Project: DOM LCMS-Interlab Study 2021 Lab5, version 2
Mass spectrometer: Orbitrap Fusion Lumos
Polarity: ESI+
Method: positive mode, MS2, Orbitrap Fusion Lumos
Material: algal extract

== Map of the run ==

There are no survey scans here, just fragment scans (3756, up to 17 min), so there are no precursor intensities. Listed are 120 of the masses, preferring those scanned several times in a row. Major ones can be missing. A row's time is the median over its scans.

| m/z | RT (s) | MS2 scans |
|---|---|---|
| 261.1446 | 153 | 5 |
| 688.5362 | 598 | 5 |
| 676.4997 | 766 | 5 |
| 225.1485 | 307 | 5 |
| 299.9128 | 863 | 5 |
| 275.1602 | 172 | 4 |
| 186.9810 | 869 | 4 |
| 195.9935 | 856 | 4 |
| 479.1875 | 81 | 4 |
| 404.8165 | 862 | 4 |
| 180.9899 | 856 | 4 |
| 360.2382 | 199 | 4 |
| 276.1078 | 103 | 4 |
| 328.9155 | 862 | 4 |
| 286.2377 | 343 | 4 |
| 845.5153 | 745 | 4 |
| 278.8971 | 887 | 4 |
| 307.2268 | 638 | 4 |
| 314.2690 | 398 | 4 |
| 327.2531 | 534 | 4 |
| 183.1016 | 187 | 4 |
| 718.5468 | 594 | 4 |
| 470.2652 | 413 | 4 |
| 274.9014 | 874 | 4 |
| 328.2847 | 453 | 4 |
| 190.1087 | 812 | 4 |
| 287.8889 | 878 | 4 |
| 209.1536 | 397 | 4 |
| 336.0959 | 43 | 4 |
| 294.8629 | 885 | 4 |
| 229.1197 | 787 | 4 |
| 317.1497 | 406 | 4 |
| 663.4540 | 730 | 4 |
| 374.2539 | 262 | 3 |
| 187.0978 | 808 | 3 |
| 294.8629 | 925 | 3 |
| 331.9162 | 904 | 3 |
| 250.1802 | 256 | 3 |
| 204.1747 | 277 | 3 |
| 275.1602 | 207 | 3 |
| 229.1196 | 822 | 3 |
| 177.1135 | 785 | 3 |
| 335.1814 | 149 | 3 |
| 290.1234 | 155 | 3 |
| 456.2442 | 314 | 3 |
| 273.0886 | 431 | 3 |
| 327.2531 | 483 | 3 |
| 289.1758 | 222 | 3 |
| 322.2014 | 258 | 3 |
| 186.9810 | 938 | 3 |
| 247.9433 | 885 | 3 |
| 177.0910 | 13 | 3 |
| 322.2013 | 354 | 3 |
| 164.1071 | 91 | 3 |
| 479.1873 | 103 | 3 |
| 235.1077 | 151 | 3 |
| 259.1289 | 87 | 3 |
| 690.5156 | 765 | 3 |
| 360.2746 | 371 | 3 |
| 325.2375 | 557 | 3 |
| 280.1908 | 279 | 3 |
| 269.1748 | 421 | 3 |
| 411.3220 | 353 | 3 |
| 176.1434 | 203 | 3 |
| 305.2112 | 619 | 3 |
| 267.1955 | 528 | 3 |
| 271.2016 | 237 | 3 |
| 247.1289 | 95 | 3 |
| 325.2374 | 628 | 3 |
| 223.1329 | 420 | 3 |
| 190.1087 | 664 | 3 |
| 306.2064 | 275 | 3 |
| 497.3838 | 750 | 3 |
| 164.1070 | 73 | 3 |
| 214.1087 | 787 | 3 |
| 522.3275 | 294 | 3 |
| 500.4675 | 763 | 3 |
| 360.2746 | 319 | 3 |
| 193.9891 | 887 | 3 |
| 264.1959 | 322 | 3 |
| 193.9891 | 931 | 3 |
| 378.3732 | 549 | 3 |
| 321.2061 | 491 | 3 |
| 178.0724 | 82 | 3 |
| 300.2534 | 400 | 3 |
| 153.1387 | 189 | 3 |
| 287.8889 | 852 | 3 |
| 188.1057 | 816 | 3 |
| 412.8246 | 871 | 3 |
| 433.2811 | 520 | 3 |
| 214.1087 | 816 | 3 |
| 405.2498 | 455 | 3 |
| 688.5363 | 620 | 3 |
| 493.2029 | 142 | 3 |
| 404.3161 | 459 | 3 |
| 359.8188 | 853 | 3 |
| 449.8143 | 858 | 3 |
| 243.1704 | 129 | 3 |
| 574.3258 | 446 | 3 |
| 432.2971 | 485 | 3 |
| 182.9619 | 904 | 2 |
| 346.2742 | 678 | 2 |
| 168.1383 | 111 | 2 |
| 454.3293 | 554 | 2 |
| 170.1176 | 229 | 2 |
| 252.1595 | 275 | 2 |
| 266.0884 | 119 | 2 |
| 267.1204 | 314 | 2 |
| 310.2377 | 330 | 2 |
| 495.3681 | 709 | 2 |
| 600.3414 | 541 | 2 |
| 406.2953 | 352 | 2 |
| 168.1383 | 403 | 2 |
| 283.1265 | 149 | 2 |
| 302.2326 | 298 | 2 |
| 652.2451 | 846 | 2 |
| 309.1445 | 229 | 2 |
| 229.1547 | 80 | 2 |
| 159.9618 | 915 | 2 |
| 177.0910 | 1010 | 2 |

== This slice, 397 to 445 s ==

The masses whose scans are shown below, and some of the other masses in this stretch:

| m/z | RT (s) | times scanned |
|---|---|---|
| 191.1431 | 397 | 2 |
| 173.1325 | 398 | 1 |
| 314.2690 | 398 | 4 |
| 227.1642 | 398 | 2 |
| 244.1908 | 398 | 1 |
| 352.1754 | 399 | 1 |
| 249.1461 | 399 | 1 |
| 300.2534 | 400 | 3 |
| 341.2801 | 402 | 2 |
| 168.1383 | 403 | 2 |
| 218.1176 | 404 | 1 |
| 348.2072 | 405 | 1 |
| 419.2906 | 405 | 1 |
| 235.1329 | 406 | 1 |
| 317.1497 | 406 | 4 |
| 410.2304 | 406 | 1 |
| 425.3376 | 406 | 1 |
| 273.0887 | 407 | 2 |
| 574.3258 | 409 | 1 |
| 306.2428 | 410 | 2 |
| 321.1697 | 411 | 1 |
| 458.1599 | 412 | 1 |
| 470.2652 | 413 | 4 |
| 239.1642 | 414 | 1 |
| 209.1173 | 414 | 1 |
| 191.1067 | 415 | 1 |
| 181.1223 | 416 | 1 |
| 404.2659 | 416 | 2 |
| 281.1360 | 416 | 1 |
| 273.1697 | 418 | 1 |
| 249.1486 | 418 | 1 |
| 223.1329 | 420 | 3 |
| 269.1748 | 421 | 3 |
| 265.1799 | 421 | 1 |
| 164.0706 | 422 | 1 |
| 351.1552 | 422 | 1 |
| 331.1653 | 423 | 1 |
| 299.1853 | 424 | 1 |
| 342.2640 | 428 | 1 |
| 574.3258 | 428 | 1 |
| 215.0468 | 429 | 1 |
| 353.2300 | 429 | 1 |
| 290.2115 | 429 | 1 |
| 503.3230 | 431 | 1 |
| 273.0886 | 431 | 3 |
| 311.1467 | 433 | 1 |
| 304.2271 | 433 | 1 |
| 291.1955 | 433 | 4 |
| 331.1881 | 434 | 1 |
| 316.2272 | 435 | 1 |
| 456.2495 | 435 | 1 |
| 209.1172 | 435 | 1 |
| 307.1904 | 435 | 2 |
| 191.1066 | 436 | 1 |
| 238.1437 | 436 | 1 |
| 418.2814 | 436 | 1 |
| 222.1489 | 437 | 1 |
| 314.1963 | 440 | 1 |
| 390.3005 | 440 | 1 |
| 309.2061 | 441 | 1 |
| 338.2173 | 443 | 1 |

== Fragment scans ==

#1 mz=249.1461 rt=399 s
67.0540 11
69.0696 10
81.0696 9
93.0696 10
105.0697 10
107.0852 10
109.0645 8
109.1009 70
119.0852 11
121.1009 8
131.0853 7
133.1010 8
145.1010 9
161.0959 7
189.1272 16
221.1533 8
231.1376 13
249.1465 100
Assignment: Likely formula C13H22O3 ([M+Na]+, ion C13H22NaO3+). This ion alone may not settle the call.
Fragment ions:
- 249.1465 C13H22NaO3+ precursor
- 189.1272 C13H17O+
- 161.0959 C11H13O+
- 145.1010 C11H13+
- 133.1010 C10H13+
- 131.0853 C10H11+
- 121.1009 C9H13+
- 119.0852 C9H11+
- 109.1009 C8H13+
- 109.0645 C7H9O+
- 107.0852 C8H11+
- 105.0697 C8H9+
- 93.0696 C7H9+
- 81.0696 C6H9+
- 69.0696 C5H9+
- 67.0540 C5H7+

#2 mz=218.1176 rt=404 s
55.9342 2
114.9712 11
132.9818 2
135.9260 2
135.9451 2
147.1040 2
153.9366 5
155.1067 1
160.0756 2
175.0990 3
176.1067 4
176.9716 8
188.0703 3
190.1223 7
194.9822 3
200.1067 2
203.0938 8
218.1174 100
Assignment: Tentative composition C13H16NO2+.
Fragment ions:
- 218.1174 C13H16NO2+ precursor
- 203.0938 C12H13NO2+•
- 200.1067 C13H14NO+
- 190.1223 C12H16NO+
- 188.0703 C11H10NO2+
- 176.1067 C11H14NO+
- 175.0990 C11H13NO+•
- 160.0756 C10H10NO+
- 147.1040 C10H13N+•

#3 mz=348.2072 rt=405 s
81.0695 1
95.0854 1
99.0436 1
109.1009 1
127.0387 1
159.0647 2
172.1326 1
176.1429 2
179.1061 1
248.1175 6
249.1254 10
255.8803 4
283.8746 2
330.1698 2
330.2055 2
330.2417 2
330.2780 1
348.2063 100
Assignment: By mass alone: 127.0387 C6H7O3+, 109.1009 C8H13+, 99.0436 C5H7O2+, 95.0854 C7H11+, 81.0695 C6H9+.

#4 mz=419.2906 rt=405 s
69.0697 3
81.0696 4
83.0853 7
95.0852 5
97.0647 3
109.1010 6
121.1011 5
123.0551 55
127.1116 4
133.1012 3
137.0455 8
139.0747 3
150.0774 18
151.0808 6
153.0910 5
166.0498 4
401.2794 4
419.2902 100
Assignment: Tentative composition C24H39N2O4+.
Fragment ions:
- 419.2902 C24H39N2O4+ precursor
- 401.2794 C24H37N2O3+
- 166.0498 C8H8NO3+
- 153.0910 C9H13O2+
- 139.0747 C8H11O2+
- 133.1012 C10H13+
- 127.1116 C8H15O+
- 123.0551 C6H7N2O+
- 121.1011 C9H13+
- 109.1010 C8H13+
- 97.0647 C6H9O+
- 95.0852 C7H11+
- 83.0853 C6H11+
- 81.0696 C6H9+
- 69.0697 C5H9+

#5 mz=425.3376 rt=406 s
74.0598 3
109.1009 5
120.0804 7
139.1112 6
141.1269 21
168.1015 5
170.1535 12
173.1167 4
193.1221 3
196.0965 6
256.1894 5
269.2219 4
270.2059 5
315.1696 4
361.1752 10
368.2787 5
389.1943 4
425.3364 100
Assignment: Likely formula C24H44N2O4 ([M+H]+, ion C24H45N2O4+).
Fragment ions:
- 425.3364 C24H45N2O4+ precursor
- 368.2787 C21H38NO4+
- 270.2059 C15H28NO3+
- 269.2219 C15H29N2O2+
- 256.1894 C14H26NO3+
- 196.0965 C10H14NO3+
- 193.1221 C12H17O2+
- 173.1167 C9H17O3+
- 170.1535 C10H20NO+
- 168.1015 C9H14NO2+
- 141.1269 C9H17O+
- 139.1112 C9H15O+
- 120.0804 C8H10N+
- 109.1009 C8H13+
- 74.0598 C3H8NO+

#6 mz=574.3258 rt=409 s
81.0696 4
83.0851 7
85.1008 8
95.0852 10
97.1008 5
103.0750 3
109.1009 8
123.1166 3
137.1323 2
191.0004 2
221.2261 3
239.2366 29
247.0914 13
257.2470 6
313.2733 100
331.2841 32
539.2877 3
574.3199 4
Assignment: A weak lead: SQMG 16:0, C25H48O11S, [M+NH4]+.
Fragment ions:
- 574.3199 C25H52NO11S+ precursor
- 331.2841 C19H39O4+
- 313.2733 C19H37O3+
- 257.2470 C16H33O2+
- 239.2366 C16H31O+
- 109.1009 C8H13+
- 97.1008 C7H13+
- 95.0852 C7H11+
- 85.1008 C6H13+
- 83.0851 C6H11+
- 81.0696 C6H9+

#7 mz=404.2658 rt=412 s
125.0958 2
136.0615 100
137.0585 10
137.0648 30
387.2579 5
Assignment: By mass alone: 136.0615 C5H6N5+. Formula candidates: C21H34N5O3+ 0.16.

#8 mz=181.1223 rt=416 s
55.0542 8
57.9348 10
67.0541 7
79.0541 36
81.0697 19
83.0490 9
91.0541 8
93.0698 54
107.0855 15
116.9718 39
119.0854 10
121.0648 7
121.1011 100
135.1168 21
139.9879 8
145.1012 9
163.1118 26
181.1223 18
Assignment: Likely formula C11H16O2 ([M+H]+, ion C11H17O2+).
Fragment ions:
- 181.1223 C11H17O2+ precursor
- 163.1118 C11H15O+
- 145.1012 C11H13+
- 135.1168 C10H15+
- 121.1011 C9H13+
- 121.0648 C8H9O+
- 119.0854 C9H11+
- 107.0855 C8H11+
- 93.0698 C7H9+
- 91.0541 C7H7+
- 83.0490 C5H7O+
- 81.0697 C6H9+
- 79.0541 C6H7+
- 67.0541 C5H7+
- 55.0542 C4H7+

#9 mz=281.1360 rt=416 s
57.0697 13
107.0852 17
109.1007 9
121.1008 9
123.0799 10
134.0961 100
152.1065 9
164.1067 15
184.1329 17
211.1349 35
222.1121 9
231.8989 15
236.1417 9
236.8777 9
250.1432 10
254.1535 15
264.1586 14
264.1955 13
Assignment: Composition C13H22NaO5+; not identified further. This ion alone may not settle the call. Much of the strong signal is not assigned to this ion.

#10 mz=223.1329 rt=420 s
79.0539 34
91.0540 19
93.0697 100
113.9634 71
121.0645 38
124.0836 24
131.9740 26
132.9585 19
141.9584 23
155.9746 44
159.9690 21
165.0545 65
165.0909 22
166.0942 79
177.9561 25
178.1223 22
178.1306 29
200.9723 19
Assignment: Likely formula C13H18O3 ([M+H]+, ion C13H19O3+). Much of the strong signal is not assigned to this ion.

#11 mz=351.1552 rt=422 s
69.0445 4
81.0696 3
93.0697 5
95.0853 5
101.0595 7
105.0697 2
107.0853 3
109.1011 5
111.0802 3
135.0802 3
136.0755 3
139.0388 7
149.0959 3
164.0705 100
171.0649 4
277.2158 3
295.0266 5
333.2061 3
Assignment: Tentative composition C17H23N2O6+.
Fragment ions:
- 171.0649 C8H11O4+
- 164.0705 C9H10NO2+
- 139.0388 C7H7O3+
- 109.1011 C8H13+
- 101.0595 C5H9O2+
- 95.0853 C7H11+
- 93.0697 C7H9+

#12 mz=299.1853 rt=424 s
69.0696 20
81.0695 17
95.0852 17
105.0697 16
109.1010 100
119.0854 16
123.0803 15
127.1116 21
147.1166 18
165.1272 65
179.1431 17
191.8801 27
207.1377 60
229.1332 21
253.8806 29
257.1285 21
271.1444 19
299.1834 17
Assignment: Composition C16H27O5+; not identified further.
Fragment ions:
- 299.1834 C16H27O5+ precursor
- 207.1377 C13H19O2+
- 179.1431 C12H19O+
- 165.1272 C11H17O+
- 147.1166 C11H15+
- 127.1116 C8H15O+
- 123.0803 C8H11O+
- 119.0854 C9H11+
- 109.1010 C8H13+
- 105.0697 C8H9+
- 95.0852 C7H11+
- 81.0695 C6H9+
- 69.0696 C5H9+

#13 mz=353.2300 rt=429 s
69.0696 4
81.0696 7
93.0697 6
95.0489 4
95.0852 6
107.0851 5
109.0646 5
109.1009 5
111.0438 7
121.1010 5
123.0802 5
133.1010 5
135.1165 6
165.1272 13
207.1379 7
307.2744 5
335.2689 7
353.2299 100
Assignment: By mass alone: 135.1165 C10H15+, 133.1010 C10H13+, 123.0802 C8H11O+, 121.1010 C9H13+, 111.0438 C6H7O2+, 109.1009 C8H13+, 109.0646 C7H9O+, 107.0851 C8H11+, 95.0852 C7H11+, 95.0489 C6H7O+, 93.0697 C7H9+, 81.0696 C6H9+, 69.0696 C5H9+.

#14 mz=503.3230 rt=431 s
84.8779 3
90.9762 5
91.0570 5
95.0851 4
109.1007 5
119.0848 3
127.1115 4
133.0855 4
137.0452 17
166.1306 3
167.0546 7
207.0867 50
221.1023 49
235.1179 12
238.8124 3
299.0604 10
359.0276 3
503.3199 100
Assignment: By mass alone: 137.0452 C5H5N4O+, 133.0855 C6H13O3+, 127.1115 C8H15O+, 119.0848 C9H11+, 109.1007 C8H13+, 95.0851 C7H11+.

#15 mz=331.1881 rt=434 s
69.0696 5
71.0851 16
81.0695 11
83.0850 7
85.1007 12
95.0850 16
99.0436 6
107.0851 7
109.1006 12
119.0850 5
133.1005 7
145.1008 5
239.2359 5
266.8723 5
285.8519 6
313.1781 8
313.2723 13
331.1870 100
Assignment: Tentative composition C18H28NaO4+.
Fragment ions:
- 331.1870 C18H28NaO4+ precursor
- 145.1008 C11H13+
- 133.1005 C10H13+
- 119.0850 C9H11+
- 109.1006 C8H13+
- 107.0851 C8H11+
- 99.0436 C5H7O2+
- 95.0850 C7H11+
- 85.1007 C6H13+
- 83.0850 C6H11+
- 81.0695 C6H9+
- 71.0851 C5H11+
- 69.0696 C5H9+

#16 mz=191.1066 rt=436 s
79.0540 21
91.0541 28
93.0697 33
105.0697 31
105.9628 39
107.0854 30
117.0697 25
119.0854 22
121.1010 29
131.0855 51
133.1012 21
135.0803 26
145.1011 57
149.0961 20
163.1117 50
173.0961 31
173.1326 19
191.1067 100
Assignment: Composition C12H15O2+; not identified further.
Fragment ions:
- 191.1067 C12H15O2+ precursor
- 173.0961 C12H13O+
- 163.1117 C11H15O+
- 149.0961 C10H13O+
- 145.1011 C11H13+
- 135.0803 C9H11O+
- 133.1012 C10H13+
- 131.0855 C10H11+
- 121.1010 C9H13+
- 119.0854 C9H11+
- 117.0697 C9H9+
- 107.0854 C8H11+
- 105.0697 C8H9+
- 93.0697 C7H9+
- 91.0541 C7H7+
- 79.0540 C6H7+

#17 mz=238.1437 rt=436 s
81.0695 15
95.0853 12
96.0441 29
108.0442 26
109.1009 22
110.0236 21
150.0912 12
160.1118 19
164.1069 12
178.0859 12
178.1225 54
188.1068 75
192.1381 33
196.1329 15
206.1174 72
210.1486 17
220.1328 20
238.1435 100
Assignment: Composition C13H20NO3+; not identified further.
Fragment ions:
- 238.1435 C13H20NO3+ precursor
- 220.1328 C13H18NO2+
- 210.1486 C12H20NO2+
- 206.1174 C12H16NO2+
- 196.1329 C11H18NO2+
- 192.1381 C12H18NO+
- 188.1068 C12H14NO+
- 178.1225 C11H16NO+
- 178.0859 C10H12NO2+
- 164.1069 C10H14NO+
- 160.1118 C11H14N+
- 150.0912 C9H12NO+
- 110.0236 C5H4NO2+
- 109.1009 C8H13+
- 108.0442 C6H6NO+
- 96.0441 C5H6NO+
- 95.0853 C7H11+
- 81.0695 C6H9+

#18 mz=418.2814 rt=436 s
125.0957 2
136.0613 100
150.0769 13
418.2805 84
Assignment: Likely formula C22H35N5O3 ([M+H]+, ion C22H36N5O3+).
Fragment ions:
- 418.2805 C22H36N5O3+ precursor
- 150.0769 C6H8N5+
- 136.0613 C5H6N5+

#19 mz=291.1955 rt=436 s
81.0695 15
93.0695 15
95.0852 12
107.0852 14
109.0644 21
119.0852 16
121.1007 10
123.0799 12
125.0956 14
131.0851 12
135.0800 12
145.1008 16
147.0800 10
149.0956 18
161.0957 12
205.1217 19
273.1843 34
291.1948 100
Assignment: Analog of 8-[3-oxo-2-[(E)-pent-2-enyl]cyclopenten-1-yl]octanoic acid (CCC=CCC1=C(CCCCCCCC(=O)O)CCC1=O); mass difference -2.0157, -H2. So [M+H]+ of C18H26O3. The formula is firmer than the structure.
Fragment ions:
- 291.1948 C18H27O3+ precursor
- 273.1843 C18H25O2+
- 161.0957 C11H13O+
- 149.0956 C10H13O+
- 147.0800 C10H11O+
- 145.1008 C11H13+
- 135.0800 C9H11O+
- 131.0851 C10H11+
- 123.0799 C8H11O+
- 121.1007 C9H13+
- 119.0852 C9H11+
- 109.0644 C7H9O+
- 107.0852 C8H11+
- 95.0852 C7H11+
- 93.0695 C7H9+
- 81.0695 C6H9+

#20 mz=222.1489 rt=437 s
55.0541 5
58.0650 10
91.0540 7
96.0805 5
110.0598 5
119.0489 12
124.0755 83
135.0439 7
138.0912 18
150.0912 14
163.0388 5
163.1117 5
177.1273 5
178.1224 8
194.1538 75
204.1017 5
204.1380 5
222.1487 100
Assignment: Composition C13H20NO2+; not identified further.
Fragment ions:
- 222.1487 C13H20NO2+ precursor
- 204.1380 C13H18NO+
- 194.1538 C12H20NO+
- 178.1224 C11H16NO+
- 177.1273 C12H17O+
- 163.1117 C11H15O+
- 150.0912 C9H12NO+
- 138.0912 C8H12NO+
- 135.0439 C8H7O2+
- 124.0755 C7H10NO+
- 119.0489 C8H7O+
- 110.0598 C6H8NO+
- 96.0805 C6H10N+
- 91.0540 C7H7+
- 58.0650 C3H8N+
- 55.0541 C4H7+

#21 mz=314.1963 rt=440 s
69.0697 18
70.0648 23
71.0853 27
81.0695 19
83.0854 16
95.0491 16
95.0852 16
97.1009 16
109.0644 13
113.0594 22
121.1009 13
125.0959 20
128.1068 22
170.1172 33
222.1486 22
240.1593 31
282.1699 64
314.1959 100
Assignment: Tentative composition C16H28NO5+.
Fragment ions:
- 314.1959 C16H28NO5+ precursor
- 282.1699 C15H24NO4+
- 240.1593 C13H22NO3+
- 222.1486 C13H20NO2+
- 170.1172 C9H16NO2+
- 128.1068 C7H14NO+
- 125.0959 C8H13O+
- 121.1009 C9H13+
- 113.0594 C6H9O2+
- 109.0644 C7H9O+
- 97.1009 C7H13+
- 95.0852 C7H11+
- 95.0491 C6H7O+
- 83.0854 C6H11+
- 81.0695 C6H9+
- 71.0853 C5H11+
- 70.0648 C4H8N+
- 69.0697 C5H9+

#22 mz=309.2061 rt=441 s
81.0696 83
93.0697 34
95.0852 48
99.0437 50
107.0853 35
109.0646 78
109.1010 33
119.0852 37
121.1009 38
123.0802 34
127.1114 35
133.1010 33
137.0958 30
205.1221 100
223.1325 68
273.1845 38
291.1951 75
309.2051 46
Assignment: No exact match. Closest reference: FA 18:3;O2 ([M+H-H2O]+ 293.2111), shifted by +15.9949 (+O). That gives C18H29O4+. The formula is firmer than the structure.
Fragment ions:
- 309.2051 C18H29O4+ precursor
- 291.1951 C18H27O3+
- 223.1325 C13H19O3+
- 205.1221 C13H17O2+
- 137.0958 C9H13O+
- 133.1010 C10H13+
- 123.0802 C8H11O+
- 121.1009 C9H13+
- 119.0852 C9H11+
- 109.1010 C8H13+
- 109.0646 C7H9O+
- 107.0853 C8H11+
- 99.0437 C5H7O2+
- 95.0852 C7H11+
- 93.0697 C7H9+
- 81.0696 C6H9+

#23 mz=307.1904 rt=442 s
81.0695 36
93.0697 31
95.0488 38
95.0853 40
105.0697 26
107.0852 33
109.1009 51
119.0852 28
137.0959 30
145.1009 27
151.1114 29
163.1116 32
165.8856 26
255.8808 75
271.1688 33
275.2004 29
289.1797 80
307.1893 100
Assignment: Composition C18H27O4+; not identified further.
Fragment ions:
- 307.1893 C18H27O4+ precursor
- 289.1797 C18H25O3+
- 271.1688 C18H23O2+
- 163.1116 C11H15O+
- 151.1114 C10H15O+
- 145.1009 C11H13+
- 137.0959 C9H13O+
- 119.0852 C9H11+
- 109.1009 C8H13+
- 107.0852 C8H11+
- 105.0697 C8H9+
- 95.0853 C7H11+
- 95.0488 C6H7O+
- 93.0697 C7H9+
- 81.0695 C6H9+

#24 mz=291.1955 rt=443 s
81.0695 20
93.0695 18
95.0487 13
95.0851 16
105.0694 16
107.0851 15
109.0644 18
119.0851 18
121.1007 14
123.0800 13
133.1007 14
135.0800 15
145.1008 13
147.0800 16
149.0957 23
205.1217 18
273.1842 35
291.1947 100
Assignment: Composition C18H27O3+; not identified further.
Fragment ions:
- 291.1947 C18H27O3+ precursor
- 273.1842 C18H25O2+
- 205.1217 C13H17O2+
- 149.0957 C10H13O+
- 147.0800 C10H11O+
- 145.1008 C11H13+
- 135.0800 C9H11O+
- 133.1007 C10H13+
- 123.0800 C8H11O+
- 121.1007 C9H13+
- 119.0851 C9H11+
- 109.0644 C7H9O+
- 107.0851 C8H11+
- 105.0694 C8H9+
- 95.0851 C7H11+
- 95.0487 C6H7O+
- 93.0695 C7H9+
- 81.0695 C6H9+

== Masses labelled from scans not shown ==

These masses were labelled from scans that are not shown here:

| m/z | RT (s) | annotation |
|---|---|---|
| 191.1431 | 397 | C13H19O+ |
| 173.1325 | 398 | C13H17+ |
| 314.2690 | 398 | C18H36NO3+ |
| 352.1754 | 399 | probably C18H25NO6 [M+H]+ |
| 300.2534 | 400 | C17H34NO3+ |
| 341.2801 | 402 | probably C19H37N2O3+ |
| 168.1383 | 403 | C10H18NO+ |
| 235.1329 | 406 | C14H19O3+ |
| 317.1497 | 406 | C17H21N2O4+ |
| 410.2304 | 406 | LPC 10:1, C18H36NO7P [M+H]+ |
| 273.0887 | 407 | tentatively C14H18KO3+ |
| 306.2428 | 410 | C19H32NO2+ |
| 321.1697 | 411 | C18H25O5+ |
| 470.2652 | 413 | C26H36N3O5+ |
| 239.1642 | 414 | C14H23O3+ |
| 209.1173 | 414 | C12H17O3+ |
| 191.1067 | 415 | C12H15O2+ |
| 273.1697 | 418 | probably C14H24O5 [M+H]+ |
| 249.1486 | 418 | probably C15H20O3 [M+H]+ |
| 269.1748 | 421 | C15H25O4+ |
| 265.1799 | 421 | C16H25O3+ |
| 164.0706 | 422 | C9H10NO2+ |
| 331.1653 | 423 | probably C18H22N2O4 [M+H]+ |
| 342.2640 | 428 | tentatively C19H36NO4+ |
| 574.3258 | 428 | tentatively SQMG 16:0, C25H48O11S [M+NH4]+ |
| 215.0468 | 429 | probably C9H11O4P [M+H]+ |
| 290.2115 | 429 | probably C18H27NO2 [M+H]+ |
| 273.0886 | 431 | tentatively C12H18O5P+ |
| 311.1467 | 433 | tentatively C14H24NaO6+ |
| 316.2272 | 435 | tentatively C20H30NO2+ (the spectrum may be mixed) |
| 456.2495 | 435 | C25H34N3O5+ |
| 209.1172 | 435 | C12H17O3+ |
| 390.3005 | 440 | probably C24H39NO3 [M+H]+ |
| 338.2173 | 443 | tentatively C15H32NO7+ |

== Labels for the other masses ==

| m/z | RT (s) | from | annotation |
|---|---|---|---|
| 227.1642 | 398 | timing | probably [M+H]+ of the molecule that gives 249.1461 (C13H22O3) |
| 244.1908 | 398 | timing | probably [M+NH4]+ of the molecule that gives 249.1461 (C13H22O3) |
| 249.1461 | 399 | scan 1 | probably C13H22O3 [M+Na]+ |
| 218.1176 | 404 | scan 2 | tentatively C13H16NO2+ |
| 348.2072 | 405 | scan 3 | unlabelled |
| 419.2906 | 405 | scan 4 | tentatively C24H39N2O4+ |
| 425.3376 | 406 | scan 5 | probably C24H44N2O4 [M+H]+ |
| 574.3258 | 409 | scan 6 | tentatively SQMG 16:0, C25H48O11S [M+NH4]+ |
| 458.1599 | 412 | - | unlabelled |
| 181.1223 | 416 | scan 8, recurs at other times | probably C11H16O2 [M+H]+ (perhaps background, or a peak's tail) |
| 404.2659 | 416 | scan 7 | unlabelled |
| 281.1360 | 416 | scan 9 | probably C13H22NaO5+ (the spectrum may be mixed) |
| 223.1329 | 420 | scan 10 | probably C13H18O3 [M+H]+ (the spectrum may be mixed) |
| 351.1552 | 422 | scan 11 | tentatively C17H23N2O6+ |
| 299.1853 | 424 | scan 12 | C16H27O5+ |
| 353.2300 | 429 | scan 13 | unlabelled |
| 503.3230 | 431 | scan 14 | unlabelled |
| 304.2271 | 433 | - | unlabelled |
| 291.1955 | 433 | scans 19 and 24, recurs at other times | probably C18H26O3 [M+H]+ (perhaps background, or a peak's tail) |
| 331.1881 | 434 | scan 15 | tentatively C18H28NaO4+ |
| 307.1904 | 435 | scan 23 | C18H27O4+ |
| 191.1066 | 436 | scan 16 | C12H15O2+ |
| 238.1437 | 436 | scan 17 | C13H20NO3+ |
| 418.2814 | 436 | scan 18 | probably C22H35N5O3 [M+H]+ |
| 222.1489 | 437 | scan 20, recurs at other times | C13H20NO2+ (perhaps background, or a peak's tail) |
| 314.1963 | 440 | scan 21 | tentatively C16H28NO5+ |
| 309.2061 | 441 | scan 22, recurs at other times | C18H29O4+ (perhaps background, or a peak's tail) |

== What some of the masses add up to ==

- At 399 s, 3 masses probably come from one molecule, C13H22O3: 249.1461 [M+Na]+, 227.1642 [M+H]+ and 244.1908 [M+NH4]+.